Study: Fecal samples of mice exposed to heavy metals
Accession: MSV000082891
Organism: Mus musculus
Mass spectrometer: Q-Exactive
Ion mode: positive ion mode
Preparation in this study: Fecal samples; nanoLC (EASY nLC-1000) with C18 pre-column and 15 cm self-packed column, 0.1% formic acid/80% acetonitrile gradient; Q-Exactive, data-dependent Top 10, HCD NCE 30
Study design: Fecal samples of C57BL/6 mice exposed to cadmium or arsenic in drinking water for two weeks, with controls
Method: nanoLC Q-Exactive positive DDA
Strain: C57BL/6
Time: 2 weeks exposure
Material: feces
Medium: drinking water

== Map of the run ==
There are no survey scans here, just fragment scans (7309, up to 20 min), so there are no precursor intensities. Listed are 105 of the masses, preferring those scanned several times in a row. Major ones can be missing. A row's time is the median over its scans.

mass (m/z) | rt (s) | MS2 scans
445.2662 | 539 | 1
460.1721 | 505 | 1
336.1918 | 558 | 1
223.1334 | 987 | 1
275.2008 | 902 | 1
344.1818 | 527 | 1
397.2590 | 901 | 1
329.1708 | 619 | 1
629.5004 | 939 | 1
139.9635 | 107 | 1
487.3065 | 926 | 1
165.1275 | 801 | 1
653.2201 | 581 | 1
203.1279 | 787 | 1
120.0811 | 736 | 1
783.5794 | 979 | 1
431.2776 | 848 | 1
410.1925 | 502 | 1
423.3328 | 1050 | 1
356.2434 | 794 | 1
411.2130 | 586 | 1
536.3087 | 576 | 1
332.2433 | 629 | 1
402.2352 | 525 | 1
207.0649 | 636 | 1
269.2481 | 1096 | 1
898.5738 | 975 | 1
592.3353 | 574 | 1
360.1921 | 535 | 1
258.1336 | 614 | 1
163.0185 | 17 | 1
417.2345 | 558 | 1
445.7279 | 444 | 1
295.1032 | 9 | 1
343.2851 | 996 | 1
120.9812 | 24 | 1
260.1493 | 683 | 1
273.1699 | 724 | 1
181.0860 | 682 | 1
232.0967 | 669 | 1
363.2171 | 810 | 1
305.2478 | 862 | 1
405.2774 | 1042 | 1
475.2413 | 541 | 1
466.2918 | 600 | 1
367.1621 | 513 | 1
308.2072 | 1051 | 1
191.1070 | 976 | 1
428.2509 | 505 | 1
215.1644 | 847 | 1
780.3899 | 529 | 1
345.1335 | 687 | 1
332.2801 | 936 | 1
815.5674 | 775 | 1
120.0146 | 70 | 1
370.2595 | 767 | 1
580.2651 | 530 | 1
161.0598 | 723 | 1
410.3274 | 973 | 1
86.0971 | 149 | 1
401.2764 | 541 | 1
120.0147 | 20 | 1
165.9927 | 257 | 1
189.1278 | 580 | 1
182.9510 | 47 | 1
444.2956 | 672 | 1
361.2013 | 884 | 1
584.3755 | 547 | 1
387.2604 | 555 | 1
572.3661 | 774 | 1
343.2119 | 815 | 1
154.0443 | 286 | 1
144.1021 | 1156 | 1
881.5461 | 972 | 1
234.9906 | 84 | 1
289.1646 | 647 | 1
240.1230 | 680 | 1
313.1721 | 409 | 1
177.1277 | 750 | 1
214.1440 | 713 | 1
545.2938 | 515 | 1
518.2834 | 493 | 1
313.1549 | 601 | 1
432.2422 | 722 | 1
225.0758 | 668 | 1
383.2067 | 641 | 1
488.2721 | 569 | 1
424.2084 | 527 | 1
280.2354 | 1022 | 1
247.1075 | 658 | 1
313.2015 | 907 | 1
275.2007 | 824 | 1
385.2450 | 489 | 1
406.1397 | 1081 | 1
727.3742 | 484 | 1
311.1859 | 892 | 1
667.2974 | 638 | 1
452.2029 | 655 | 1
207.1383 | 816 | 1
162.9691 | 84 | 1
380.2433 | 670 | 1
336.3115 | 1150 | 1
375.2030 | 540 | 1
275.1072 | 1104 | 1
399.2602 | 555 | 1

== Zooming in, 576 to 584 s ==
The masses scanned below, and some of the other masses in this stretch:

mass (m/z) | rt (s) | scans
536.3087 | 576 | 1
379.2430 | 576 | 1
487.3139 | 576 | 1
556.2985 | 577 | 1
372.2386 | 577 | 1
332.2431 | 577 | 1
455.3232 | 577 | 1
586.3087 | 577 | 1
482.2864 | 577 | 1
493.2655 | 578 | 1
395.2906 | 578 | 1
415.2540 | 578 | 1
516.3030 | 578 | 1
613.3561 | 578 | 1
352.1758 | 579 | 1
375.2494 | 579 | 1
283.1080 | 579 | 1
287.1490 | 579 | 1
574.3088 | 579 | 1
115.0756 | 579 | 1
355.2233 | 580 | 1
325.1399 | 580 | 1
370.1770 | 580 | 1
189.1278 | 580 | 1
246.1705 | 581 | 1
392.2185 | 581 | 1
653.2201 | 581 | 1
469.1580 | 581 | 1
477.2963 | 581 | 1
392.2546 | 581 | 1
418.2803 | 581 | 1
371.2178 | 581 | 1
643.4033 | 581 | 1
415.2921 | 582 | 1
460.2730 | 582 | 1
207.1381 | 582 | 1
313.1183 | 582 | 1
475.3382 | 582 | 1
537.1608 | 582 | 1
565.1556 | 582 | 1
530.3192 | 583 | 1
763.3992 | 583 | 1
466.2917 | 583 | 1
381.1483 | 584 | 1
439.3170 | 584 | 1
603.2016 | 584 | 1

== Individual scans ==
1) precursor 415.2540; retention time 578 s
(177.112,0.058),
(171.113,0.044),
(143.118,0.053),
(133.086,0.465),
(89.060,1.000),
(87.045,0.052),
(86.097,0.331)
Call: By mass alone: 89.060 C4H9O2+, 87.045 C4H7O2+, 86.097 C5H12N+.

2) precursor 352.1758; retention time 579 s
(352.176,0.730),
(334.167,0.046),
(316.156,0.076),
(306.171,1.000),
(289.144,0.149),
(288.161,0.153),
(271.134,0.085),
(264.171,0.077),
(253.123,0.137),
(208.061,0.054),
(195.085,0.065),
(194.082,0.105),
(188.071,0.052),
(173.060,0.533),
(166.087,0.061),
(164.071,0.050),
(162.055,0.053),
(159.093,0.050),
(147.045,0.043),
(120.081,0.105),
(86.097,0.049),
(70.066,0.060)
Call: Assigned product ions: 306.171 C17H24NO4+, 173.060 C11H9O2+. C18H26NO6+; most likely C18H25NO6 as [M+H]+. No structure assigned. (p = 0.85).
Candidates for C18H25NO6 [M+H]+, with the chance of each:
  O=C(O)CCCCCCCC1NC(C(=O)O)Cc2cc(O)c(O)cc21 (in silico), p=0.15
  other, p=0.85

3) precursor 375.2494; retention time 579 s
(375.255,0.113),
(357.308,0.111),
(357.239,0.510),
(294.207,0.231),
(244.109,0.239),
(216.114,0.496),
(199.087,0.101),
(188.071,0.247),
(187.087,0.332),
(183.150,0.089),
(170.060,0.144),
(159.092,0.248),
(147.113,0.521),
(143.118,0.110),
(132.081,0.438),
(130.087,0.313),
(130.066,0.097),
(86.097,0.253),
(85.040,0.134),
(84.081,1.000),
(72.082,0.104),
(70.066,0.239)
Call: Peaks explained: 357.239 C18H33N2O5+, 147.113 C6H15N2O2+, 132.081 C9H10N+, 84.081 C5H10N+. C18H35N2O6+; most likely C18H34N2O6 as [M+H]+. No structure assigned. (p = 0.96)

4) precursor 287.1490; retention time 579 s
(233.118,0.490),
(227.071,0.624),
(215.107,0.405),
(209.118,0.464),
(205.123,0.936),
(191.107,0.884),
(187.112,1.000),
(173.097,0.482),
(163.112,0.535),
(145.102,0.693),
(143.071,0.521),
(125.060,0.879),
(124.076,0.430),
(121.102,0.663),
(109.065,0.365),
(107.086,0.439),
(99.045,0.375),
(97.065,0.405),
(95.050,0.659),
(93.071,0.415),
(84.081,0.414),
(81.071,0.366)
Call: Precursor loses 3 H2O to 233.118, C6H12O6 to 107.086. By mass alone: 121.102 C9H13+, 107.086 C8H11+, 95.050 C6H7O+, 93.071 C7H9+, 84.081 C5H10N+.

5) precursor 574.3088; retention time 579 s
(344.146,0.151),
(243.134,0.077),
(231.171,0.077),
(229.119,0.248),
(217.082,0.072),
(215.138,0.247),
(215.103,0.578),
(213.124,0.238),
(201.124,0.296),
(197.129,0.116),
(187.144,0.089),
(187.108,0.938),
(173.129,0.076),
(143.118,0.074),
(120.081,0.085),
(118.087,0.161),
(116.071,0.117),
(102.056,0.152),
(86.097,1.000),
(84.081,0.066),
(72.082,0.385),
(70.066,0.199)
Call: C25H44N5O10+; most likely C25H43N5O10 as [M+H]+. No structure assigned. (p = 0.99) Likely class: Polypeptides.

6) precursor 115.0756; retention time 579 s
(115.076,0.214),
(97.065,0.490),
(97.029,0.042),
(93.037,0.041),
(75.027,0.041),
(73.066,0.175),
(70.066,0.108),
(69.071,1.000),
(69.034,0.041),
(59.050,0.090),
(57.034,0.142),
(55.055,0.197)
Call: Precursor loses H2O to 97.065, C2H2O to 73.066, CH2O2 to 69.071, C2H4O2 to 55.055. By mass alone: 97.065 C6H9O+, 73.066 C4H9O+, 69.071 C5H9+, 57.034 C3H5O+, 55.055 C4H7+.

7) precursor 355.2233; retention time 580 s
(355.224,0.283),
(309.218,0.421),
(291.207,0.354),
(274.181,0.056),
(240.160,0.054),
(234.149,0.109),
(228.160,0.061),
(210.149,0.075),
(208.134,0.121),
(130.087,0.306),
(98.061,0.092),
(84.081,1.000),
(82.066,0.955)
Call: Precursor loses CH2O2 to 309.218, CH2O2 + H2O to 291.207. Composition C18H31N2O5+; not identified further. This scan alone may not settle the call. (p = 0.97)

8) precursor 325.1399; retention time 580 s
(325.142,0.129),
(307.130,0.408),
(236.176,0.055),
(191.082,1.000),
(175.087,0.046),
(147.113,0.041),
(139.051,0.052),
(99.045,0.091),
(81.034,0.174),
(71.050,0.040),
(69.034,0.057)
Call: Precursor loses H2O to 307.130. Assigned ions: 307.130 C15H19N2O5+, 191.082 C10H11N2O2+, 139.051 C6H7N2O2+, 99.045 C5H7O2+, 81.034 C5H5O+, 69.034 C4H5O+. [M+H]+ of C15H20N2O6, probably Quinoxalinedione + 2Methyl +, Cc1cc2[nH]c(=O)c(=O)n(CC(O)C(O)C(O)CO)c2cc1C. (p = 0.83). Likely class: Diazanaphthalenes.
Candidates for C15H20N2O6 [M+H]+, with the chance of each:
  Quinoxalinedione + 2Methyl +, Cc1cc2[nH]c(=O)c(=O)n(CC(O)C(O)C(O)CO)c2cc1C, p=0.83
  other, p=0.17

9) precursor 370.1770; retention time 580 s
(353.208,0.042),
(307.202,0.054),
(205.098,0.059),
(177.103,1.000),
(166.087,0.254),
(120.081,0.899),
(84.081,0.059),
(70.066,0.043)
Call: Fragment formulas: 205.098 C11H13N2O2+, 177.103 C10H13N2O+, 166.087 C9H12NO2+, 120.081 C8H10N+, 84.081 C5H10N+, 70.066 C4H8N+. [M+H]+ of C20H23N3O4; a weak lead is Gly-Phe-Phe, NCC(=O)NC(Cc1ccccc1)C(=O)NC(Cc1ccccc1)C(=O)O or something close to it. (p = 0.64) Likely class: Carboxylic acids and derivatives.

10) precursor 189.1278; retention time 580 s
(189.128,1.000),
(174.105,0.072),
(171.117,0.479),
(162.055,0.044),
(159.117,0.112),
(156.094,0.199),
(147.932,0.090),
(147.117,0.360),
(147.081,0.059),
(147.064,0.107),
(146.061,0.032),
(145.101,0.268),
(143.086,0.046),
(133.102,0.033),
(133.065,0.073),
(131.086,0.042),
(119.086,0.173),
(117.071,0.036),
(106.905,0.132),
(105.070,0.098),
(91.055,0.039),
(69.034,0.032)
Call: Fragment formulas: 171.117 C13H15+, 147.117 C11H15+. Composition C13H17O+; not identified further. (p = 1.00)

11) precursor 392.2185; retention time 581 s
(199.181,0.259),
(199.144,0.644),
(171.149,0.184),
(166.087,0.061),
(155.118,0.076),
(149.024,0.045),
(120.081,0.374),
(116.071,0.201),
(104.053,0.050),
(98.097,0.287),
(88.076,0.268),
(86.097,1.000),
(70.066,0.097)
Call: Fragments: 199.144 C10H19N2O2+, 120.081 C8H10N+, 86.097 C5H12N+. Tentative composition C20H30N3O5+. (p = 0.62)

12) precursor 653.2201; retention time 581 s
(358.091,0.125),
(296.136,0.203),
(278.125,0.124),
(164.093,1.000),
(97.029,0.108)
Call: [M+H]+ of C24H33N10O10P; a weak lead is CN(C)c1ncnc2c1ncn2C1OC(COP(=O)(O)OCC2OC(n3cnc4c(N(C)C)ncnc43)C(O)C2O)C(O)C1O or something close to it. (p = 0.51). Likely class: Purine nucleotides.
Candidates for C24H33N10O10P [M+H]+, with the chance of each:
  CN(C)c1ncnc2c1ncn2C1OC(COP(=O)(O)OCC2OC(n3cnc4c(N(C)C)ncnc43)C(O)C2O)C(O)C1O, p=0.35
  CN(C)c1ncnc2c1ncn2C1OC(COP(=O)(O)OC2C(CO)OC(n3cnc4c(N(C)C)ncnc43)C2O)C(O)C1O (in silico), p=0.05
  CN(C)c1ncnc2c1ncn2C1OC(COP(=O)(O)OC2C(O)C(CO)OC2n2cnc3c(N(C)C)ncnc32)C(O)C1O (in silico), p=0.05
  other, p=0.55

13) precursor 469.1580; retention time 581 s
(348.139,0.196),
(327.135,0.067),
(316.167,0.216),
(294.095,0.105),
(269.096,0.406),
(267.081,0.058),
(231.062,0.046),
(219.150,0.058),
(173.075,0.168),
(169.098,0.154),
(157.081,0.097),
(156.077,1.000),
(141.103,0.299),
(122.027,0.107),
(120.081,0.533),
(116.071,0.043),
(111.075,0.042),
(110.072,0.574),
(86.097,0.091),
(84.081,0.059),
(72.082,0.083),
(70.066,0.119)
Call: C20H29N4O5S2+; most likely C20H28N4O5S2 as [M+H]+. No structure assigned. This scan alone may not settle the call. (p = 0.78)

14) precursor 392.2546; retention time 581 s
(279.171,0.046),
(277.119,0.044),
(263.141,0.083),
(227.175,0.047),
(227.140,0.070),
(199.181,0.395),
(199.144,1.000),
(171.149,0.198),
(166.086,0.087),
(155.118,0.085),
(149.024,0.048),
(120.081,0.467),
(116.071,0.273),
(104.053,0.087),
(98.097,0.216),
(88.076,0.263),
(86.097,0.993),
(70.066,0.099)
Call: [M+H]+ of C21H33N3O4; a weak lead is Leu-Leu-Phe, CC(C)CC(N)C(=O)NC(CC(C)C)C(=O)NC(Cc1ccccc1)C(=O)O or something close to it. (p = 0.52). Likely class: Polypeptides. This scan alone may not settle the call.
Candidates for C21H33N3O4 [M+H]+, with the chance of each:
  Leu-Leu-Phe, CC(C)CC(N)C(=O)NC(CC(C)C)C(=O)NC(Cc1ccccc1)C(=O)O, p=0.19
  Ile-Leu-Phe, CCC(C)C(N)C(=O)NC(CC(C)C)C(=O)NC(Cc1ccccc1)C(=O)O, p=0.05
  Leu-Ile-Phe, CCC(C)C(NC(=O)C(N)CC(C)C)C(=O)NC(Cc1ccccc1)C(=O)O, p=0.04
  Ile-Ile-Phe, CCC(C)C(N)C(=O)NC(C(=O)NC(Cc1ccccc1)C(=O)O)C(C)CC, p=0.03
  other, p=0.69

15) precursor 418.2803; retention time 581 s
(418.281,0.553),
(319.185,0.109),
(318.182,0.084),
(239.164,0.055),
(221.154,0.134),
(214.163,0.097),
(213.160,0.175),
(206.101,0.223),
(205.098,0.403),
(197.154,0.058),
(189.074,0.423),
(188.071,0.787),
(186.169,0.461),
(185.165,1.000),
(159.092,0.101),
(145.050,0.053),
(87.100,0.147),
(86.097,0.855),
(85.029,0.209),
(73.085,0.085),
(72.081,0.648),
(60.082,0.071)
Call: Tentative composition C21H40NO7+. This scan alone may not settle the call.

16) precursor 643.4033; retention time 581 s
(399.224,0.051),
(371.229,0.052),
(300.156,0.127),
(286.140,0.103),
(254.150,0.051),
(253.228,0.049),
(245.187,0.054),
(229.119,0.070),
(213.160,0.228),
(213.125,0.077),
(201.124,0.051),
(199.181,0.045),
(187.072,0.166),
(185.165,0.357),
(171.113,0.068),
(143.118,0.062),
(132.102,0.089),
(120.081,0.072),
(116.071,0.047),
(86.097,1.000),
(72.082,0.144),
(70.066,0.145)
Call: Peaks explained: 213.160 C11H21N2O2+, 185.165 C10H21N2O+, 86.097 C5H12N+. C30H55N6O9+; most likely C30H54N6O9 as [M+H]+. No structure assigned. (p = 0.82).
Candidates for C30H54N6O9 [M+H]+, with the chance of each:
  CCC(C)C(NC(=O)C(NC(=O)C(CC(C)C)NC(=O)CNC(=O)C(N)CCC(=O)O)C(C)C)C(=O)NC(CC(C)C)C(=O)O (in silico), p=0.11
  CCC(C)C(NC(=O)C(N)CC(C)C)C(=O)NC(C(=O)NC(C(=O)NCC(=O)NC(CCC(=O)O)C(=O)O)C(C)C)C(C)CC (in silico), p=0.03
  other, p=0.86

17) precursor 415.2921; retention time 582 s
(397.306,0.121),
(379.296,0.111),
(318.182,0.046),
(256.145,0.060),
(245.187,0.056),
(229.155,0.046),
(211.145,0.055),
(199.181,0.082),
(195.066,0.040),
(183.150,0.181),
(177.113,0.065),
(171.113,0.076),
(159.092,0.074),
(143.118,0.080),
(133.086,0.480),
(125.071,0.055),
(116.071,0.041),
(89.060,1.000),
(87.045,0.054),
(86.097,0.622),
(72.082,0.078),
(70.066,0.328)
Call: C20H39N4O5+; most likely C20H38N4O5 as [M+H]+. No structure assigned. This scan alone may not settle the call. (p = 0.91)

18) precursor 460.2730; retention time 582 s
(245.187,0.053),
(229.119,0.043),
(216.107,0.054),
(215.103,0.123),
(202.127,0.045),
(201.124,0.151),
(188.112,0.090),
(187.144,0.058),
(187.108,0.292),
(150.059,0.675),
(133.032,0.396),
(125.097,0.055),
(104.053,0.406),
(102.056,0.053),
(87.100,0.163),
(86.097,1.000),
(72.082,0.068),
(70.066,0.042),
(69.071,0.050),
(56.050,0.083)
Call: Assigned product ions: 150.059 C5H12NO2S+, 133.032 C5H9O2S+, 104.053 C4H10NS+, 86.097 C5H12N+. Tentative composition C23H42NO6S+. (p = 0.76)

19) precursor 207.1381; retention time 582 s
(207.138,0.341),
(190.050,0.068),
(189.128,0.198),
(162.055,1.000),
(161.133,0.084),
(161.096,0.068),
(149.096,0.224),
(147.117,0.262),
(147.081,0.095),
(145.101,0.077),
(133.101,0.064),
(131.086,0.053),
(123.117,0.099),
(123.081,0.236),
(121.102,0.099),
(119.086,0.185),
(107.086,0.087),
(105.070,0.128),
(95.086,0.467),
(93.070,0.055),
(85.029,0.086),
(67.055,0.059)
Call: Precursor loses H2O to 189.128, C2H4O2 to 147.117. Assigned ions: 147.117 C11H15+, 123.081 C8H11O+, 95.086 C7H11+. Composition C13H19O2+; not identified further. (p = 0.99)

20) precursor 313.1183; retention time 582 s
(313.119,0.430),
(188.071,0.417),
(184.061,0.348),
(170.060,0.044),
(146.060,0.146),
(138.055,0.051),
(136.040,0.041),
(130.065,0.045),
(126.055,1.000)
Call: Assigned ions: 188.071 C11H10NO2+, 184.061 C8H10NO4+, 126.055 C6H8NO2+. [M+H]+ of C17H16N2O4; best candidate, uncertain: Calipyridone C, Cc1cc(O)cc(=O)n1C(Cc1c[nH]c2ccccc12)C(=O)O. (p = 0.52).
Candidates for C17H16N2O4 [M+H]+, with the chance of each:
  Calipyridone C, Cc1cc(O)cc(=O)n1C(Cc1c[nH]c2ccccc12)C(=O)O, p=0.52
  other, p=0.48

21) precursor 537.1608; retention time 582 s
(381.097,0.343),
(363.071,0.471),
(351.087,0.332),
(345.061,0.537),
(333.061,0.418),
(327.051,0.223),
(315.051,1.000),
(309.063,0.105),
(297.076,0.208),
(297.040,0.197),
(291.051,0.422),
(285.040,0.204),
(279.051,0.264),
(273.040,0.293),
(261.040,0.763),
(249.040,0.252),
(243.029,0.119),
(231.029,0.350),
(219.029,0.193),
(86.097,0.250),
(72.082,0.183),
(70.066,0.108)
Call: By mass alone: 86.097 C5H12N+, 72.082 C4H10N+, 70.066 C4H8N+.

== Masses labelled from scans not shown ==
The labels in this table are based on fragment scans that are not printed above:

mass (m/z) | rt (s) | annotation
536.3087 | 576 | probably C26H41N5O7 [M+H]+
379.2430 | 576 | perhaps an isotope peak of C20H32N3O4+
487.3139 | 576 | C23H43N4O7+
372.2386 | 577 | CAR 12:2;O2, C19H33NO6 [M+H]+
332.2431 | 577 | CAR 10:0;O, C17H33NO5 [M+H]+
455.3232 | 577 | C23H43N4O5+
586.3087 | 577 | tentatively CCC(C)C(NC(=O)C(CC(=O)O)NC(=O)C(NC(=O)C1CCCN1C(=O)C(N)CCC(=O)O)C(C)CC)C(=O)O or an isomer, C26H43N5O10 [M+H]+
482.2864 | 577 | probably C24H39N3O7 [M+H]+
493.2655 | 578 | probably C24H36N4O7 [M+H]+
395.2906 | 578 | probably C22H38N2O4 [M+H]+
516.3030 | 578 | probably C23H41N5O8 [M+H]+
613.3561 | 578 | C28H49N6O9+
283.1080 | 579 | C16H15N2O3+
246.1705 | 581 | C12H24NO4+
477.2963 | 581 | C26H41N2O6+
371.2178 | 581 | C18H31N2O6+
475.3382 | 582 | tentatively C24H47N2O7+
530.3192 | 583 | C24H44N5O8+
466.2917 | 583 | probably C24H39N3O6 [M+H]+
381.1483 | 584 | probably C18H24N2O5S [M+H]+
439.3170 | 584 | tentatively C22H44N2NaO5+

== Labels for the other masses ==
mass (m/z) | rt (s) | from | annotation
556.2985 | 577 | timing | probably [M+H-H2O]+ of the molecule that gives 574.3088 (C25H43N5O10)
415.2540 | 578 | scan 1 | not assigned
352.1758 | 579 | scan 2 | probably C18H25NO6 [M+H]+
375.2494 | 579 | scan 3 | probably C18H34N2O6 [M+H]+
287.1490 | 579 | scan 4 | not assigned
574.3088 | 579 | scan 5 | probably C25H43N5O10 [M+H]+
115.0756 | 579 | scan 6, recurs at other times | not assigned (perhaps background, or a peak's tail)
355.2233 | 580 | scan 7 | probably C18H31N2O5+
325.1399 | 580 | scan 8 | likely Quinoxalinedione + 2Methyl +, C15H20N2O6 [M+H]+
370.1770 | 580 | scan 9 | tentatively Gly-Phe-Phe or an isomer, C20H23N3O4 [M+H]+
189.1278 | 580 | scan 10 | C13H17O+
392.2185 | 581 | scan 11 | tentatively C20H30N3O5+
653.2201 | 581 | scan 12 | tentatively CN(C)c1ncnc2c1ncn2C1OC(COP(=O)(O)OCC2OC(n3cnc4c(N(C)C)ncnc43)C(O)C2O)C(O)C1O or an isomer, C24H33N10O10P [M+H]+
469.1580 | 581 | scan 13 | probably C20H28N4O5S2 [M+H]+
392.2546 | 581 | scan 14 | tentatively Leu-Leu-Phe or an isomer, C21H33N3O4 [M+H]+
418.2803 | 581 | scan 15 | tentatively C21H40NO7+
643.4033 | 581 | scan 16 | probably C30H54N6O9 [M+H]+
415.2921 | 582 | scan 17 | probably C20H38N4O5 [M+H]+
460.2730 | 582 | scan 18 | tentatively C23H42NO6S+
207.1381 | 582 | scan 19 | C13H19O2+
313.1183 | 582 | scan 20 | tentatively Calipyridone C, C17H16N2O4 [M+H]+
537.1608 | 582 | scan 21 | not assigned
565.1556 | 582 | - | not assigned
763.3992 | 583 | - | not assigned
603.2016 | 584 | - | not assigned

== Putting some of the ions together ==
- At 579 s, 2 masses probably come from one molecule, C25H43N5O10: 574.3088 [M+H]+ and 556.2985 [M+H-H2O]+.